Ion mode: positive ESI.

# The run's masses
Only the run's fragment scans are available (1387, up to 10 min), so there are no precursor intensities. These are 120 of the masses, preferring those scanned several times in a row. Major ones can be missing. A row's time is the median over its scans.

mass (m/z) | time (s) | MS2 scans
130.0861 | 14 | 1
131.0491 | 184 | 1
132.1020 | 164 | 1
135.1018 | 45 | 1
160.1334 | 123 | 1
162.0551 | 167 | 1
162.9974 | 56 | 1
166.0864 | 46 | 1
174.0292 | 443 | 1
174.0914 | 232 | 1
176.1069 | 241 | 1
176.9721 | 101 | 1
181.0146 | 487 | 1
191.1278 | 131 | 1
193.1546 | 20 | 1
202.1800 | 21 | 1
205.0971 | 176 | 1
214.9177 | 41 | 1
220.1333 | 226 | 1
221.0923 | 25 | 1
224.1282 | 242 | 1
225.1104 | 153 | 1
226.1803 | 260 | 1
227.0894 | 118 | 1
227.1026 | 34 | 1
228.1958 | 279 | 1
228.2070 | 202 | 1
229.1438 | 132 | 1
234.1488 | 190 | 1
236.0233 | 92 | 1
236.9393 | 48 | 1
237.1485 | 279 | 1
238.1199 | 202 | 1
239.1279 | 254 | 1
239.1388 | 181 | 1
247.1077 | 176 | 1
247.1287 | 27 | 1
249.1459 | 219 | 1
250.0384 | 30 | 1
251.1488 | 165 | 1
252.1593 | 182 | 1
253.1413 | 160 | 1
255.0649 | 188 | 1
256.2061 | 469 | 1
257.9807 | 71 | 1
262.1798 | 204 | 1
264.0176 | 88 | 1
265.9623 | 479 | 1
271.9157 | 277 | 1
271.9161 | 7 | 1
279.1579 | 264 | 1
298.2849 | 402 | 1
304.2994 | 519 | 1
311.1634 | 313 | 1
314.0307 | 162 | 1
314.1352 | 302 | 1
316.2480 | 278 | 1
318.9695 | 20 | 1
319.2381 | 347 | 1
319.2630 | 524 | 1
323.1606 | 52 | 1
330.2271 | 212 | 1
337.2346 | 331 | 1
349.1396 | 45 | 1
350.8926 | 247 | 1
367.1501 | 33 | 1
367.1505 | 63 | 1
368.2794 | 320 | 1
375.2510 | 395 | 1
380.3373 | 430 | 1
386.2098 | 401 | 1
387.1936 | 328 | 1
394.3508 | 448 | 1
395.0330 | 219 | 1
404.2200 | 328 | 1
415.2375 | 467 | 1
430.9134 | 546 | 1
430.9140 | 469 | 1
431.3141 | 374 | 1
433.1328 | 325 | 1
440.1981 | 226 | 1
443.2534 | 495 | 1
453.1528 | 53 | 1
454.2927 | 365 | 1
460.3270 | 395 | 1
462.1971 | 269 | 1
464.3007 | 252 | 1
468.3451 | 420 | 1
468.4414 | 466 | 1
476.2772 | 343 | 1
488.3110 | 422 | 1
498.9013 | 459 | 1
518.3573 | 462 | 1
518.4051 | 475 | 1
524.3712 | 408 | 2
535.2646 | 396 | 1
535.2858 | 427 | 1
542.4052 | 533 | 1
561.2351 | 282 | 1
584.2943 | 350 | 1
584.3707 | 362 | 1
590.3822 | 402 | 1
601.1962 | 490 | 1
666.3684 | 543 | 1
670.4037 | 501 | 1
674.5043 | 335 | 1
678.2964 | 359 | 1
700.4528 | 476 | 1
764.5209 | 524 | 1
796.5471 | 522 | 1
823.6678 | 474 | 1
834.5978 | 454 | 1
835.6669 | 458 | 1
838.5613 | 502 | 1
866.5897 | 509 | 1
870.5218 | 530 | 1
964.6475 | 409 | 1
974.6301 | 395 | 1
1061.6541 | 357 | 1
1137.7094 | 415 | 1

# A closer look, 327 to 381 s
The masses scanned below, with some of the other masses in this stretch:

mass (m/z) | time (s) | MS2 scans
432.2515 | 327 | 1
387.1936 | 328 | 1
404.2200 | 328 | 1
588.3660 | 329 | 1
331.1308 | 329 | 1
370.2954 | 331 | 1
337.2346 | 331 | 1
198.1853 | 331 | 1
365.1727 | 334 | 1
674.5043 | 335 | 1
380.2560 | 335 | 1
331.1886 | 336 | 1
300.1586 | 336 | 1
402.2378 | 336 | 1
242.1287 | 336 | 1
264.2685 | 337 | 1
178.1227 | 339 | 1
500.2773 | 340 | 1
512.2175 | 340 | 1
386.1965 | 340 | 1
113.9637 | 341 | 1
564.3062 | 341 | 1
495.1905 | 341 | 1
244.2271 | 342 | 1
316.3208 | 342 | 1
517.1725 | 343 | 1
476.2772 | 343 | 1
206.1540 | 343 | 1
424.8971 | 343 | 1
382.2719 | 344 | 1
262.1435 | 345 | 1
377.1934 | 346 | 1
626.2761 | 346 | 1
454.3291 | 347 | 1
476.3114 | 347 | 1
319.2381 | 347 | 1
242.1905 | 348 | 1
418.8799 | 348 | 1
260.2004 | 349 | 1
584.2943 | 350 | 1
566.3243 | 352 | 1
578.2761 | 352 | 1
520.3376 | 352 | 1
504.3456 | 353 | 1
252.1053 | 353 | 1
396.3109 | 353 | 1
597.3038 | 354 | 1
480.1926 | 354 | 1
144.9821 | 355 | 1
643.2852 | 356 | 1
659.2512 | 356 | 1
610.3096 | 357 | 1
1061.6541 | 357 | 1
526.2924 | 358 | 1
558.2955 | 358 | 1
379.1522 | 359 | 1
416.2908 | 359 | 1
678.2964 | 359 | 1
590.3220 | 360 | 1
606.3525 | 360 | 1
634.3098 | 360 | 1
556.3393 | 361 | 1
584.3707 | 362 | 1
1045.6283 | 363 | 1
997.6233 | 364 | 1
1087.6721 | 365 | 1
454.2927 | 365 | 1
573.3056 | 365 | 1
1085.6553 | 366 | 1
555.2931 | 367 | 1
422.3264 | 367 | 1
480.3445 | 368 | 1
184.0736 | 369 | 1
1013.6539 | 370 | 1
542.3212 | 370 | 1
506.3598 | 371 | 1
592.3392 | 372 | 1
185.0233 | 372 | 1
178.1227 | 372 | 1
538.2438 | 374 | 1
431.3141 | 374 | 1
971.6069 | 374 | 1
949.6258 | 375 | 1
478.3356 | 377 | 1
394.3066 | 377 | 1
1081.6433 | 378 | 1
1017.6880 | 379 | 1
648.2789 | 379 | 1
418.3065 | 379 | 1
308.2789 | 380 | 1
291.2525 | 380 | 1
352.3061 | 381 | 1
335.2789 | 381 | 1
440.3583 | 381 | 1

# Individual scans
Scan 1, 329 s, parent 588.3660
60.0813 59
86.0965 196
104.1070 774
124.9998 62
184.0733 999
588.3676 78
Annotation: Lipid PC 22:3 (C30H54NO8P, [M+H]+); chains and positions are not fixed.
Peaks: 60.0813 C3H10N+ | 86.0965 C5H12N+ | 104.1070 C5H14NO+ | 124.9998 C2H6O4P+ | 184.0733 C5H15NO4P+ | 588.3676 precursor

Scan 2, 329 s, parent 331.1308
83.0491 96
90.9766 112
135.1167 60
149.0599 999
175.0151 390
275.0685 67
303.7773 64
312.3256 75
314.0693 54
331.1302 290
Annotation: Formula candidates: C15H24O6P+, score 0.71; C20H20NaO3+, score 0.14. The first would be C15H23O6P as [M+H]+. Assuming C15H24O6P+: fragments: 275.0685 C11H16O6P+, 175.0151 C6H8O4P+, 149.0599 C9H9O2+, 135.1167 C10H15+, 83.0491 C5H7O+. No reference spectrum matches.

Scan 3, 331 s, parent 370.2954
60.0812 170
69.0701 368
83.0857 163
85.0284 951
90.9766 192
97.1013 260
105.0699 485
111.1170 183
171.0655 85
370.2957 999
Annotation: Composition C21H40NO4+; not identified further. Likely class: Fatty Acyls.
Peaks: 60.0812 C3H10N+ | 69.0701 C5H9+ | 83.0857 C6H11+ | 85.0284 C4H5O2+ | 97.1013 C7H13+ | 105.0699 C8H9+ | 111.1170 C8H15+ | 171.0655 C8H11O4+ (loss of C13H29N) | 370.2957 precursor

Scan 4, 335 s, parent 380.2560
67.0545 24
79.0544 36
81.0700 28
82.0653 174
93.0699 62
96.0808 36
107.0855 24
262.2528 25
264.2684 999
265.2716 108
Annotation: SPBP 18:1;O2, C18H38NO5P, [M+H]+ (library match). (sphingoid base phosphate).
Peaks: 67.0545 C5H7+ | 79.0544 C6H7+ | 81.0700 C6H9+ | 82.0653 C5H8N+ | 93.0699 C7H9+ | 96.0808 C6H10N+ | 107.0855 C8H11+

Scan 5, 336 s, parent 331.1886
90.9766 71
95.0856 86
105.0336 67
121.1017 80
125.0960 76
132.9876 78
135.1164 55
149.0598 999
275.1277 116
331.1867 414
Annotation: [M+Na]+ of C18H28O4; best candidate, uncertain: 2-(2-heptoxyethoxy)ethyl benzoate, CCCCCCCOCCOCCOC(=O)c1ccccc1. A better scan would help confirm this.
Structure candidates for C18H28O4 [M+Na]+, most likely first: 2-(2-heptoxyethoxy)ethyl benzoate, CCCCCCCOCCOCCOC(=O)c1ccccc1 (61%) | something else (39%)
Peaks: 95.0856 C7H11+ | 105.0336 C7H5O+ | 121.1017 C9H13+ | 125.0960 C8H13O+ | 135.1164 C10H15+ (loss of C8H13NaO4) | 149.0598 C9H9O2+ (loss of C9H19NaO2) | 331.1867 precursor

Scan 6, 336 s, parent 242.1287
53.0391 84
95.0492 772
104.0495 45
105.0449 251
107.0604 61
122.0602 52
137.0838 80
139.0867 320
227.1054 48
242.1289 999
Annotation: C14H16N3O+; most likely C14H15N3O as [M+H]+. No structure assigned. Likely class: Benzene and substituted derivatives.
Structure candidates for C14H15N3O [M+H]+, most likely first: 2-methoxy-5-methyl-4-phenyldiazenylaniline, COc1cc(N=Nc2ccccc2)c(C)cc1N (46%) | 5-methoxy-2-methyl-4-phenyldiazenylaniline, COc1cc(N)c(C)cc1N=Nc1ccccc1 (9%) | 5-methoxy-2-methyl-3-phenyldiazenylaniline, COc1cc(N)c(C)c(N=Nc2ccccc2)c1 (4%) | something else (41%)
Peaks: 53.0391 C4H5+ (loss of C10H11N3O) | 95.0492 C6H7O+ (loss of C8H9N3) | 104.0495 C7H6N+ (loss of C7H10N2O) | 105.0449 C6H5N2+ (loss of C8H11NO) | 107.0604 C6H7N2+ (loss of C8H9NO) | 122.0602 C7H8NO+ (loss of C7H8N2) | 137.0838 C8H11NO+• | 139.0867 C7H11N2O+ (loss of C7H5N) | 242.1289 precursor

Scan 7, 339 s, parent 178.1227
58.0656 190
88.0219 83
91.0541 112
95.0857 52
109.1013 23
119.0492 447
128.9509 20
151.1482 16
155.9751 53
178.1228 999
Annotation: Composition C11H16NO+; not identified further.
Structure candidates for C11H16NO [M]+, most likely first: (3-formylphenyl)methyl-trimethylazanium, C[N+](C)(C)Cc1cccc(C=O)c1 (34%) | (2-formylphenyl)methyl-trimethylazanium, C[N+](C)(C)Cc1ccccc1C=O (27%) | trimethyl(phenacyl)azanium, C[N+](C)(C)CC(=O)c1ccccc1 (16%) | (4-formylphenyl)methyl-trimethylazanium, C[N+](C)(C)Cc1ccc(C=O)cc1 (4%) | something else (19%)
Peaks: 58.0656 C3H8N+ (loss of C8H8O) | 91.0541 C7H7+ (loss of C4H9NO) | 95.0857 C7H11+ (loss of C4H5NO) | 109.1013 C8H13+ (loss of C3H3NO) | 119.0492 C8H7O+ (loss of C3H9N) | 178.1228 precursor

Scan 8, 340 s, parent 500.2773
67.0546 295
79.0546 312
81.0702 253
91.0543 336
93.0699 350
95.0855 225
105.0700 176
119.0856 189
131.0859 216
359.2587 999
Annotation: LPE 20:5, C25H42NO7P, [M+H]+; lysophosphatidylethanolamine by its class-specific fragments.
Peaks: 67.0546 C5H7+ | 79.0546 C6H7+ | 81.0702 C6H9+ | 91.0543 C7H7+ | 93.0699 C7H9+ | 95.0855 C7H11+ | 105.0700 C8H9+ | 119.0856 C9H11+ | 131.0859 C10H11+ | 359.2587 C23H35O3+ (loss of C2H8NO4P)

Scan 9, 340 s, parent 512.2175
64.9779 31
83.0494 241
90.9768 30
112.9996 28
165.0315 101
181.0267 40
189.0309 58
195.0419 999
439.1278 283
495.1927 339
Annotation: The ion is best explained as C21H40NO9P2+.
Peaks: 83.0494 C5H7O+ | 165.0315 C5H10O4P+ | 181.0267 C5H10O5P+ | 189.0309 C7H10O4P+ | 195.0419 C6H12O5P+ | 439.1278 C17H29O9P2+ (loss of C4H11N) | 495.1927 C21H37O9P2+ (loss of NH3)

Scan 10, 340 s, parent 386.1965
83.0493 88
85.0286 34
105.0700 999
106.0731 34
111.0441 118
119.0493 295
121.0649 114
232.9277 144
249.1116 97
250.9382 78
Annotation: C22H28NO5+; most likely C22H24O5 as [M+NH4]+. No structure assigned.
Peaks: 83.0493 C5H7O+ | 105.0700 C8H9+ | 111.0441 C6H7O2+ | 119.0493 C8H7O+ | 121.0649 C8H9O+ | 249.1116 C14H17O4+ (loss of C8H11NO)

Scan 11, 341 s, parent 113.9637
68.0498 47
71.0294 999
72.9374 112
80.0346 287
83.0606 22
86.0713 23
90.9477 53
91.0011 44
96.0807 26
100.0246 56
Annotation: Reads as iron adduct ion (FeC2H4NO+). A better scan would help confirm this.

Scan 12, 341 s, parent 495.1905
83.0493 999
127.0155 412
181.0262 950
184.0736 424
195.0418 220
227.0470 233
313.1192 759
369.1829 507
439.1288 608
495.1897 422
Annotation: Neutral losses: C4H8 to 439.1288. Formula candidates: C21H37O9P2+, score 0.77. The first would be C21H36O9P2 as [M+H]+. Assuming C21H37O9P2+: assigned product ions: 439.1288 C17H29O9P2+, 369.1829 C19H30O5P+, 313.1192 C15H22O5P+, 227.0470 C10H12O4P+, 195.0418 C6H12O5P+, 181.0262 C5H10O5P+, 127.0155 C2H8O4P+, 83.0493 C5H7O+. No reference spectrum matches.

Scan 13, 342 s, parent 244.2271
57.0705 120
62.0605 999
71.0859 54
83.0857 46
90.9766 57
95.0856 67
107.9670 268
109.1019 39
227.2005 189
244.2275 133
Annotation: [M+H]+ of NAE 12:0, C14H29NO2 (rule-based lipid annotation).
Peaks: 57.0705 C4H9+ (loss of C10H21NO2) | 62.0605 C2H8NO+ (loss of C12H22O) | 71.0859 C5H11+ (loss of C9H19NO2) | 83.0857 C6H11+ (loss of C8H19NO2) | 95.0856 C7H11+ | 227.2005 C14H27O2+ (loss of NH3) | 244.2275 precursor

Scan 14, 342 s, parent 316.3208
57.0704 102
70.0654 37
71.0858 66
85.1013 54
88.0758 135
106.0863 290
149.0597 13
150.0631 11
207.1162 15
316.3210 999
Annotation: Composition C19H42NO2+; not identified further.
Peaks: 57.0704 C4H9+ | 71.0858 C5H11+ | 85.1013 C6H13+ | 316.3210 precursor

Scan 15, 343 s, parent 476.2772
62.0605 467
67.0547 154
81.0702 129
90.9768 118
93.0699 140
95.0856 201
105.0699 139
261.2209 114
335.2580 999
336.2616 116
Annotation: [M+H]+ of LPE 18:3, C23H42NO7P (rule-based lipid annotation).
Peaks: 62.0605 C2H8NO+ | 67.0547 C5H7+ | 81.0702 C6H9+ | 93.0699 C7H9+ | 95.0856 C7H11+ | 105.0699 C8H9+ | 261.2209 C18H29O+ | 335.2580 C21H35O3+ (loss of C2H8NO4P)

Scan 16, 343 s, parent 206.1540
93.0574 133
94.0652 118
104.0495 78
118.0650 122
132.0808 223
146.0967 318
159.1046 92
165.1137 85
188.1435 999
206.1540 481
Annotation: C13H20NO+; most likely C13H19NO as [M+H]+. No structure assigned.
Peaks: 93.0574 C6H7N+• | 94.0652 C6H8N+ (loss of C7H12O) | 104.0495 C7H6N+ (loss of C6H14O) | 118.0650 C8H8N+ (loss of C5H12O) | 132.0808 C9H10N+ (loss of C4H10O) | 146.0967 C10H12N+ (loss of C3H8O) | 188.1435 C13H18N+ (loss of H2O) | 206.1540 precursor

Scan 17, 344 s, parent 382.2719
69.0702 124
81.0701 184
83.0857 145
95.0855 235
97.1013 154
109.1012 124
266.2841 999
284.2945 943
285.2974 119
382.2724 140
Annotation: [M+H]+ of C18H40NO5P. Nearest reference: SPBP 18:0;O2; the fit is partial.
Peaks: 81.0701 C6H9+ | 95.0855 C7H11+ | 284.2945 C18H38NO+ (loss of H3PO4) | 382.2724 precursor

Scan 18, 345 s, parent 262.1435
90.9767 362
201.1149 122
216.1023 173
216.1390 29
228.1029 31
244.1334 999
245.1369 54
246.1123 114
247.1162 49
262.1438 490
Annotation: C15H20NO3+; most likely C15H19NO3 as [M+H]+. No structure assigned.
Structure candidates for C15H19NO3 [M+H]+, most likely first: CCN(CC)c1ccc2c(C)c(CO)c(=O)oc2c1 (36%) | something else (64%)
Peaks: 201.1149 C13H15NO+• | 216.1023 C13H14NO2+ (loss of C2H6O) | 244.1334 C15H18NO2+ (loss of H2O) | 246.1123 C14H16NO3+ (loss of CH4) | 262.1438 precursor

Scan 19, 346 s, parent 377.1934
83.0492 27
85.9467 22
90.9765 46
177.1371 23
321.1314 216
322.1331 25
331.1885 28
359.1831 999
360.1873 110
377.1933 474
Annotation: Tentative composition C19H30NaO6+.
Structure candidates for C19H30O6 [M+Na]+, most likely first: 3,4-dibutoxy-2-butyl-5,6-dihydroxybenzoic acid, CCCCOc1c(O)c(O)c(C(=O)O)c(CCCC)c1OCCCC (14%) | something else (86%)
Peaks: 321.1314 C15H22NaO6+ (loss of C4H8) | 359.1831 C19H28NaO5+ (loss of H2O) | 377.1933 precursor

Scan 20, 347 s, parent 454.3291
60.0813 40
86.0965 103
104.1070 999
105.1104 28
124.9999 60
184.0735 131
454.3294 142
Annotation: Likely the lipid LPC O-14:0 (C22H48NO6P, [M+H]+).
Peaks: 86.0965 C5H12N+ | 104.1070 C5H14NO+ | 124.9999 C2H6O4P+ | 184.0735 C5H15NO4P+ | 454.3294 precursor

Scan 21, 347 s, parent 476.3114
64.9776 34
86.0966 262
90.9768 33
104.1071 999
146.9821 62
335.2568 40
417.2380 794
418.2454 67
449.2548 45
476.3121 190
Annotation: Comes out with scan 20, and the two masses fit one molecule, C22H48NO6P, as [M+H]+ there and [M+Na]+ here. Likely the lipid LPC O-14:0 (C22H48NO6P, [M+Na]+).
Peaks: 86.0966 C5H12N+ | 104.1071 C5H14NO+ | 146.9821 C2H5NaO4P+ | 417.2380 C19H39NaO6P+ (loss of C3H9N) | 476.3121 precursor

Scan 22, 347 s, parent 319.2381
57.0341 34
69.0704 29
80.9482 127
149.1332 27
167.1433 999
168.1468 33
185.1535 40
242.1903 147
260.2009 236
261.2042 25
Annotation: Formula candidates: C19H31N2O2+, score 0.88. The first would be C19H30N2O2 as [M+H]+. Assuming C19H31N2O2+: peaks explained: 260.2009 C17H26NO+, 242.1903 C17H24N+, 167.1433 C11H19O+. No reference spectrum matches.

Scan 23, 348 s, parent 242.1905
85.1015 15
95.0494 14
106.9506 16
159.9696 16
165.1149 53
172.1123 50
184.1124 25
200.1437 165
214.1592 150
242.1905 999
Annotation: Tentative composition C17H24N+. This ion alone may not settle the call.
Peaks: 85.1015 C6H13+ (loss of C11H11N) | 172.1123 C12H14N+ (loss of C5H10) | 184.1124 C13H14N+ (loss of C4H10) | 200.1437 C14H18N+ (loss of C3H6) | 214.1592 C15H20N+ (loss of C2H4) | 242.1905 precursor

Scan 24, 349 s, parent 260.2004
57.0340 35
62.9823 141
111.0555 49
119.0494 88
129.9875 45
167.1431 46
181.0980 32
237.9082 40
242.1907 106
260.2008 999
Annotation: Tentative composition C17H26NO+. A better scan would help confirm this.

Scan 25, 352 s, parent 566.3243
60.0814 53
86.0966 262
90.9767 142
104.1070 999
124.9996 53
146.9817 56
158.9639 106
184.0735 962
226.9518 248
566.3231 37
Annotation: Composition C28H50NNaO7P+; not identified further. Likely class: Glycerophospholipids.
Peaks: 60.0814 C3H10N+ | 86.0966 C5H12N+ | 104.1070 C5H14NO+ | 146.9817 C2H5NaO4P+ | 566.3231 precursor

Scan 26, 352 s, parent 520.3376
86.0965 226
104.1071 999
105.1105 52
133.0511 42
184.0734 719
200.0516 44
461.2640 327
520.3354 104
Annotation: C26H51NO7P+; most likely C26H50NO7P as [M+H]+. No structure assigned. Likely class: Glycerophospholipids.
Peaks: 86.0965 C5H12N+ | 104.1071 C5H14NO+ | 184.0734 C5H15NO4P+ | 520.3354 precursor

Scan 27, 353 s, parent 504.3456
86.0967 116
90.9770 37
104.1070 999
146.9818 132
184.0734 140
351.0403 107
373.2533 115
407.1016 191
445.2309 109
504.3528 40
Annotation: C26H51NO6P+; most likely C26H50NO6P as [M+H]+. No structure assigned. Likely class: Glycerophospholipids. A better scan would help confirm this.
Peaks: 86.0967 C5H12N+ | 104.1070 C5H14NO+ | 184.0734 C5H15NO4P+

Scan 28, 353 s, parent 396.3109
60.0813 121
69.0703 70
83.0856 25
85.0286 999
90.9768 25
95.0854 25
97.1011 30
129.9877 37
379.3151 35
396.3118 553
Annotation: Composition C23H42NO4+; not identified further. Likely class: Fatty Acyls.
Peaks: 60.0813 C3H10N+ | 69.0703 C5H9+ | 85.0286 C4H5O2+ | 396.3118 precursor

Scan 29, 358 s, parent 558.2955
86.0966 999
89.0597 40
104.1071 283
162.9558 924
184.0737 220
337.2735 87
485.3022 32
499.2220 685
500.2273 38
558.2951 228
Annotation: Likely the lipid LPC 18:2 (C26H50NO7P, [M+K]+).
Peaks: 86.0966 C5H12N+ | 104.1071 C5H14NO+ | 162.9558 C2H5KO4P+ | 337.2735 C21H37O3+ | 499.2220 C23H41KO7P+ (loss of C3H9N) | 558.2951 precursor

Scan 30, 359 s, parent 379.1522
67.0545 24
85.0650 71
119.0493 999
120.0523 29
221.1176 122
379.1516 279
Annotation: C21H24NaO5+; most likely C21H24O5 as [M+Na]+. No structure assigned. Likely class: Benzene and substituted derivatives.
Peaks: 85.0650 C5H9O+ | 119.0493 C8H7O+ | 221.1176 C13H17O3+ (loss of C8H7NaO2) | 379.1516 precursor

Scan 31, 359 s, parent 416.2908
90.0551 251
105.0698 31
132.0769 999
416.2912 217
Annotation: Formula candidates: C24H38N3O3+, score 0.84. The first would be C24H37N3O3 as [M+H]+. Assuming C24H38N3O3+: fragment formulas: 132.0769 C4H10N3O2+, 90.0551 C3H8NO2+. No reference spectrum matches.

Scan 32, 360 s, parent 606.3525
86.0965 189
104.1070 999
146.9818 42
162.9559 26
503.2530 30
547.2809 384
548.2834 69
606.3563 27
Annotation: Tentatively the lipid LPC 23:5 (C31H54NO7P, [M+Na]+).
Peaks: 86.0965 C5H12N+ | 104.1070 C5H14NO+ | 146.9818 C2H5NaO4P+ | 547.2809 C28H45NaO7P+ (loss of C3H9N) | 606.3563 precursor

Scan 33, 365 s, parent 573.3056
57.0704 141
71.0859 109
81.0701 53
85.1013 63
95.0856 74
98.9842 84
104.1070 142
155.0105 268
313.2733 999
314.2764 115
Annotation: Likely the lipid LPI 16:0 (C25H49O12P, [M+H]+).
Peaks: 57.0704 C4H9+ | 71.0859 C5H11+ | 81.0701 C6H9+ | 85.1013 C6H13+ | 95.0856 C7H11+ | 98.9842 H4O4P+ | 155.0105 C3H8O5P+ | 313.2733 C19H37O3+

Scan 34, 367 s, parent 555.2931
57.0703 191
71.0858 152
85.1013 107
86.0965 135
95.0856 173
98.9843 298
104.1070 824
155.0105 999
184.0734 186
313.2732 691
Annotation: Elutes with scan 33, and together they fit one molecule, C25H49O12P, as [M+H]+ there and [M+H-H2O]+ here. Without that clue: Fragments with one fitting formula: 104.1070 C5H14NO+, 95.0856 C7H11+, 86.0965 C5H12N+, 85.1013 C6H13+, 71.0858 C5H11+, 57.0703 C4H9+. Possible markers: 104.1070 (choline). No formula scored well. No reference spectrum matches.

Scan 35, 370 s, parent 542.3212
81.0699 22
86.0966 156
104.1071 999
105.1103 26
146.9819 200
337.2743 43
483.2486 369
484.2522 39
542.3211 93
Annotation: C26H50NNaO7P+; most likely C26H50NO7P as [M+Na]+. No structure assigned.
Peaks: 86.0966 C5H12N+ | 104.1071 C5H14NO+ | 146.9819 C2H5NaO4P+ | 337.2743 C21H37O3+ | 483.2486 C23H41NaO7P+ (loss of C3H9N) | 542.3211 precursor

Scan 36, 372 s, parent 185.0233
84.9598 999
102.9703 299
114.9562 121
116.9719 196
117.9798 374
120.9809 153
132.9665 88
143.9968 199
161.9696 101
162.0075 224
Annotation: Reads as inorganic or metal-containing ion.

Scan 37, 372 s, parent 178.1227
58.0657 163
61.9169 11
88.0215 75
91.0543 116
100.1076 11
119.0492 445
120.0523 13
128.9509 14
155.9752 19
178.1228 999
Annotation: Composition C11H16NO+; not identified further. Likely class: Benzene and substituted derivatives.
Structure candidates for C11H16NO [M]+, most likely first: (3-formylphenyl)methyl-trimethylazanium, C[N+](C)(C)Cc1cccc(C=O)c1 (34%) | (2-formylphenyl)methyl-trimethylazanium, C[N+](C)(C)Cc1ccccc1C=O (27%) | trimethyl(phenacyl)azanium, C[N+](C)(C)CC(=O)c1ccccc1 (16%) | (4-formylphenyl)methyl-trimethylazanium, C[N+](C)(C)Cc1ccc(C=O)cc1 (4%) | something else (19%)
Peaks: 58.0657 C3H8N+ (loss of C8H8O) | 91.0543 C7H7+ (loss of C4H9NO) | 119.0492 C8H7O+ (loss of C3H9N) | 178.1228 precursor

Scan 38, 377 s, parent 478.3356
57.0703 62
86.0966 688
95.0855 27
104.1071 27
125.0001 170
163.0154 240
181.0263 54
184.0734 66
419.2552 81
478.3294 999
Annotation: Fragments with one fitting formula: 86.0966 C5H12N+, 57.0703 C4H9+. No formula scored well. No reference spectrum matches.

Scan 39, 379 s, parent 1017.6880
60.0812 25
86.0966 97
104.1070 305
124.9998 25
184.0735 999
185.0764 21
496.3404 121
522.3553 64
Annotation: Fragments with one fitting formula: 104.1070 C5H14NO+, 86.0966 C5H12N+. Possible markers: 104.1070 (choline). No formula scored well. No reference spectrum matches.

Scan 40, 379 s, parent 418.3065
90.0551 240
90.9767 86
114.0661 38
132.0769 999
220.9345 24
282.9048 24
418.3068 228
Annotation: Formula candidates: C24H40N3O3+, score 0.84. The first would be C24H39N3O3 as [M+H]+. Assuming C24H40N3O3+: fragment formulas: 132.0769 C4H10N3O2+, 90.0551 C3H8NO2+. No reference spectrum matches.

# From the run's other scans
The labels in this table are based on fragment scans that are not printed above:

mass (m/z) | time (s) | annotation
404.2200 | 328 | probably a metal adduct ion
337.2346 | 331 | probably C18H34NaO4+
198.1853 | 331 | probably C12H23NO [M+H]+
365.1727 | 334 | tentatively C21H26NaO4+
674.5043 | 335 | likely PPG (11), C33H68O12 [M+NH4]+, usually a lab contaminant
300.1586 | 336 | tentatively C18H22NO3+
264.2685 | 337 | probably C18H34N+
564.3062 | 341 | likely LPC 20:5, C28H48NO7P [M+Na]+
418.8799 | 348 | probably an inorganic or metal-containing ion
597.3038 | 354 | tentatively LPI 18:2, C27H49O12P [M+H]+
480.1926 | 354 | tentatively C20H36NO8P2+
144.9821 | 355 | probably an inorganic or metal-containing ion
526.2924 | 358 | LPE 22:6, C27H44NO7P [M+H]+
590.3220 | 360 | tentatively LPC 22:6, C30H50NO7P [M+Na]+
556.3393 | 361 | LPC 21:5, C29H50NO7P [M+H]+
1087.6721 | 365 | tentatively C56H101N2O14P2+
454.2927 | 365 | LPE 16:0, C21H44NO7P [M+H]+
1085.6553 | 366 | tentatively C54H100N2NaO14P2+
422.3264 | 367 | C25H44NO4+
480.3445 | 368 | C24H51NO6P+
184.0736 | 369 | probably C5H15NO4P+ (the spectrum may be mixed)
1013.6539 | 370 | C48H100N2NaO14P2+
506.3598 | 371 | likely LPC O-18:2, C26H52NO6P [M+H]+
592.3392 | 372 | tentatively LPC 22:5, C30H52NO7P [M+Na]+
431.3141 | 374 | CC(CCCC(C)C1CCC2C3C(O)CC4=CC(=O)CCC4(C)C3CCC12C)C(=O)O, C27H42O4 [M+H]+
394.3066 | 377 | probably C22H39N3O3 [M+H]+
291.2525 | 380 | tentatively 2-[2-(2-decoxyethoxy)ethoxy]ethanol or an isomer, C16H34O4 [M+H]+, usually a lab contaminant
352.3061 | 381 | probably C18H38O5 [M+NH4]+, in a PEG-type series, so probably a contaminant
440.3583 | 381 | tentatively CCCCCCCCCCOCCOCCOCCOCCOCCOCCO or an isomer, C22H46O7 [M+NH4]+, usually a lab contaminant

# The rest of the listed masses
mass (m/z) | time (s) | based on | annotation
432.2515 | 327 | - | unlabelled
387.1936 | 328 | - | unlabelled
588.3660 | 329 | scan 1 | PC 22:3, C30H54NO8P [M+H]+
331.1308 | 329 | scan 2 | unlabelled
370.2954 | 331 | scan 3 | C21H40NO4+
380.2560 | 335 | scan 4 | putatively SPBP 18:1;O2, C18H38NO5P [M+H]+
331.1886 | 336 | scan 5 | tentatively 2-(2-heptoxyethoxy)ethyl benzoate, C18H28O4 [M+Na]+, usually a lab contaminant
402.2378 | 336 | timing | probably [M+Na]+ of the molecule that gives 380.2560 (putatively SPBP 18:1;O2)
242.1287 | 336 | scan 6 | probably C14H15N3O [M+H]+
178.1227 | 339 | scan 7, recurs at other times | C11H16NO+ (perhaps background, or a peak's tail)
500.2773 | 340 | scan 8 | LPE 20:5, C25H42NO7P [M+H]+
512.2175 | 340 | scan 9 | C21H40NO9P2+
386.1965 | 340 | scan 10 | probably C22H24O5 [M+NH4]+
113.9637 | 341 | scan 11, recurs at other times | probably an iron adduct ion (perhaps background, or a peak's tail)
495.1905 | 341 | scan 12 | unlabelled
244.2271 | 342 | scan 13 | NAE 12:0, C14H29NO2 [M+H]+
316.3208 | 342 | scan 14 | C19H42NO2+
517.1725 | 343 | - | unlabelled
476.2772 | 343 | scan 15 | LPE 18:3, C23H42NO7P [M+H]+
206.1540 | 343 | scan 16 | probably C13H19NO [M+H]+
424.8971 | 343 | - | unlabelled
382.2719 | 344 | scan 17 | tentatively SPBP 18:0;O2 or an isomer, C18H40NO5P [M+H]+
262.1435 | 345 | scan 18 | probably C15H19NO3 [M+H]+
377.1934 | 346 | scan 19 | tentatively C19H30NaO6+
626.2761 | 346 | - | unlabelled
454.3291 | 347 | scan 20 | likely LPC O-14:0, C22H48NO6P [M+H]+
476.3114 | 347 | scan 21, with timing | probably [M+Na]+ of the molecule that gives 454.3291 (likely LPC O-14:0)
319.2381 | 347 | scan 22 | unlabelled
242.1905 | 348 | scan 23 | tentatively C17H24N+
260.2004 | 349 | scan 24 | tentatively C17H26NO+
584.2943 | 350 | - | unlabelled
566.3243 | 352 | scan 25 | C28H50NNaO7P+
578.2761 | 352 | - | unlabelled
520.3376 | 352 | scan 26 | probably C26H50NO7P [M+H]+
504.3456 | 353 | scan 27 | probably C26H50NO6P [M+H]+
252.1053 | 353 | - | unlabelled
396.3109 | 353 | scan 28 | C23H42NO4+
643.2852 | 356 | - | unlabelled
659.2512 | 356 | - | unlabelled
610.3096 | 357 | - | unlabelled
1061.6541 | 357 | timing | probably [2M+Na]+ of the molecule that gives 558.2955 (likely LPC 18:2)
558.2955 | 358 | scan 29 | likely LPC 18:2, C26H50NO7P [M+K]+
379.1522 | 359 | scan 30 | probably C21H24O5 [M+Na]+
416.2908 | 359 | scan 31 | unlabelled
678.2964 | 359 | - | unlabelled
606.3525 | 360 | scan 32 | tentatively LPC 23:5, C31H54NO7P [M+Na]+
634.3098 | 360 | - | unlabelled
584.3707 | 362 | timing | probably [M+H]+ of the molecule that gives 606.3525 (tentatively LPC 23:5)
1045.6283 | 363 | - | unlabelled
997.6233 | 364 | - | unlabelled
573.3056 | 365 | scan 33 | likely LPI 16:0, C25H49O12P [M+H]+
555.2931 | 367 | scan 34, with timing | probably [M+H-H2O]+ of the molecule that gives 573.3056 (likely LPI 16:0)
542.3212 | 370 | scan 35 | probably C26H50NO7P [M+Na]+
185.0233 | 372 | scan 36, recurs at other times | probably an inorganic or metal-containing ion (perhaps background, or a peak's tail)
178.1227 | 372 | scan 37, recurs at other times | C11H16NO+ (perhaps background, or a peak's tail)
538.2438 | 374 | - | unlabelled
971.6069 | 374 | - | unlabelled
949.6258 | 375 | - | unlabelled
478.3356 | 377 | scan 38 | unlabelled
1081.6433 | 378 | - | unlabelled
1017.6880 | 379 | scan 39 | unlabelled
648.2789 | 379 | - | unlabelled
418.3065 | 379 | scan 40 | unlabelled
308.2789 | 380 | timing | probably [M+NH4]+ of the molecule that gives 291.2525 (tentatively 2-[2-(2-decoxyethoxy)ethoxy]ethanol or an isomer), usually a lab contaminant
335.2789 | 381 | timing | probably [M+H]+ of the molecule that gives 352.3061 (C18H38O5), in a PEG-type series, so probably a contaminant

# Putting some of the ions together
- At 335 s, 2 masses probably come from one molecule, putatively SPBP 18:1;O2 (C18H38NO5P): 380.2560 [M+H]+ and 402.2378 [M+Na]+.
- At 347 s, 2 masses probably come from one molecule, likely LPC O-14:0 (C22H48NO6P): 454.3291 [M+H]+ and 476.3114 [M+Na]+.
- At 358 s, 2 masses probably come from one molecule, likely LPC 18:2 (C26H50NO7P): 558.2955 [M+K]+ and 1061.6541 [2M+Na]+.
- At 360 s, 2 masses probably come from one molecule, tentatively LPC 23:5 (C31H54NO7P): 606.3525 [M+Na]+ and 584.3707 [M+H]+.
- At 365 s, 2 masses probably come from one molecule, likely LPI 16:0 (C25H49O12P): 573.3056 [M+H]+ and 555.2931 [M+H-H2O]+.
- At 380 s, 2 masses probably come from one molecule, tentatively 2-[2-(2-decoxyethoxy)ethoxy]ethanol or an isomer (C16H34O4), usually a lab contaminant: 291.2525 [M+H]+ and 308.2789 [M+NH4]+.
- At 381 s, 2 masses probably come from one molecule, C18H38O5, in a PEG-type series, so probably a contaminant: 352.3061 [M+NH4]+ and 335.2789 [M+H]+.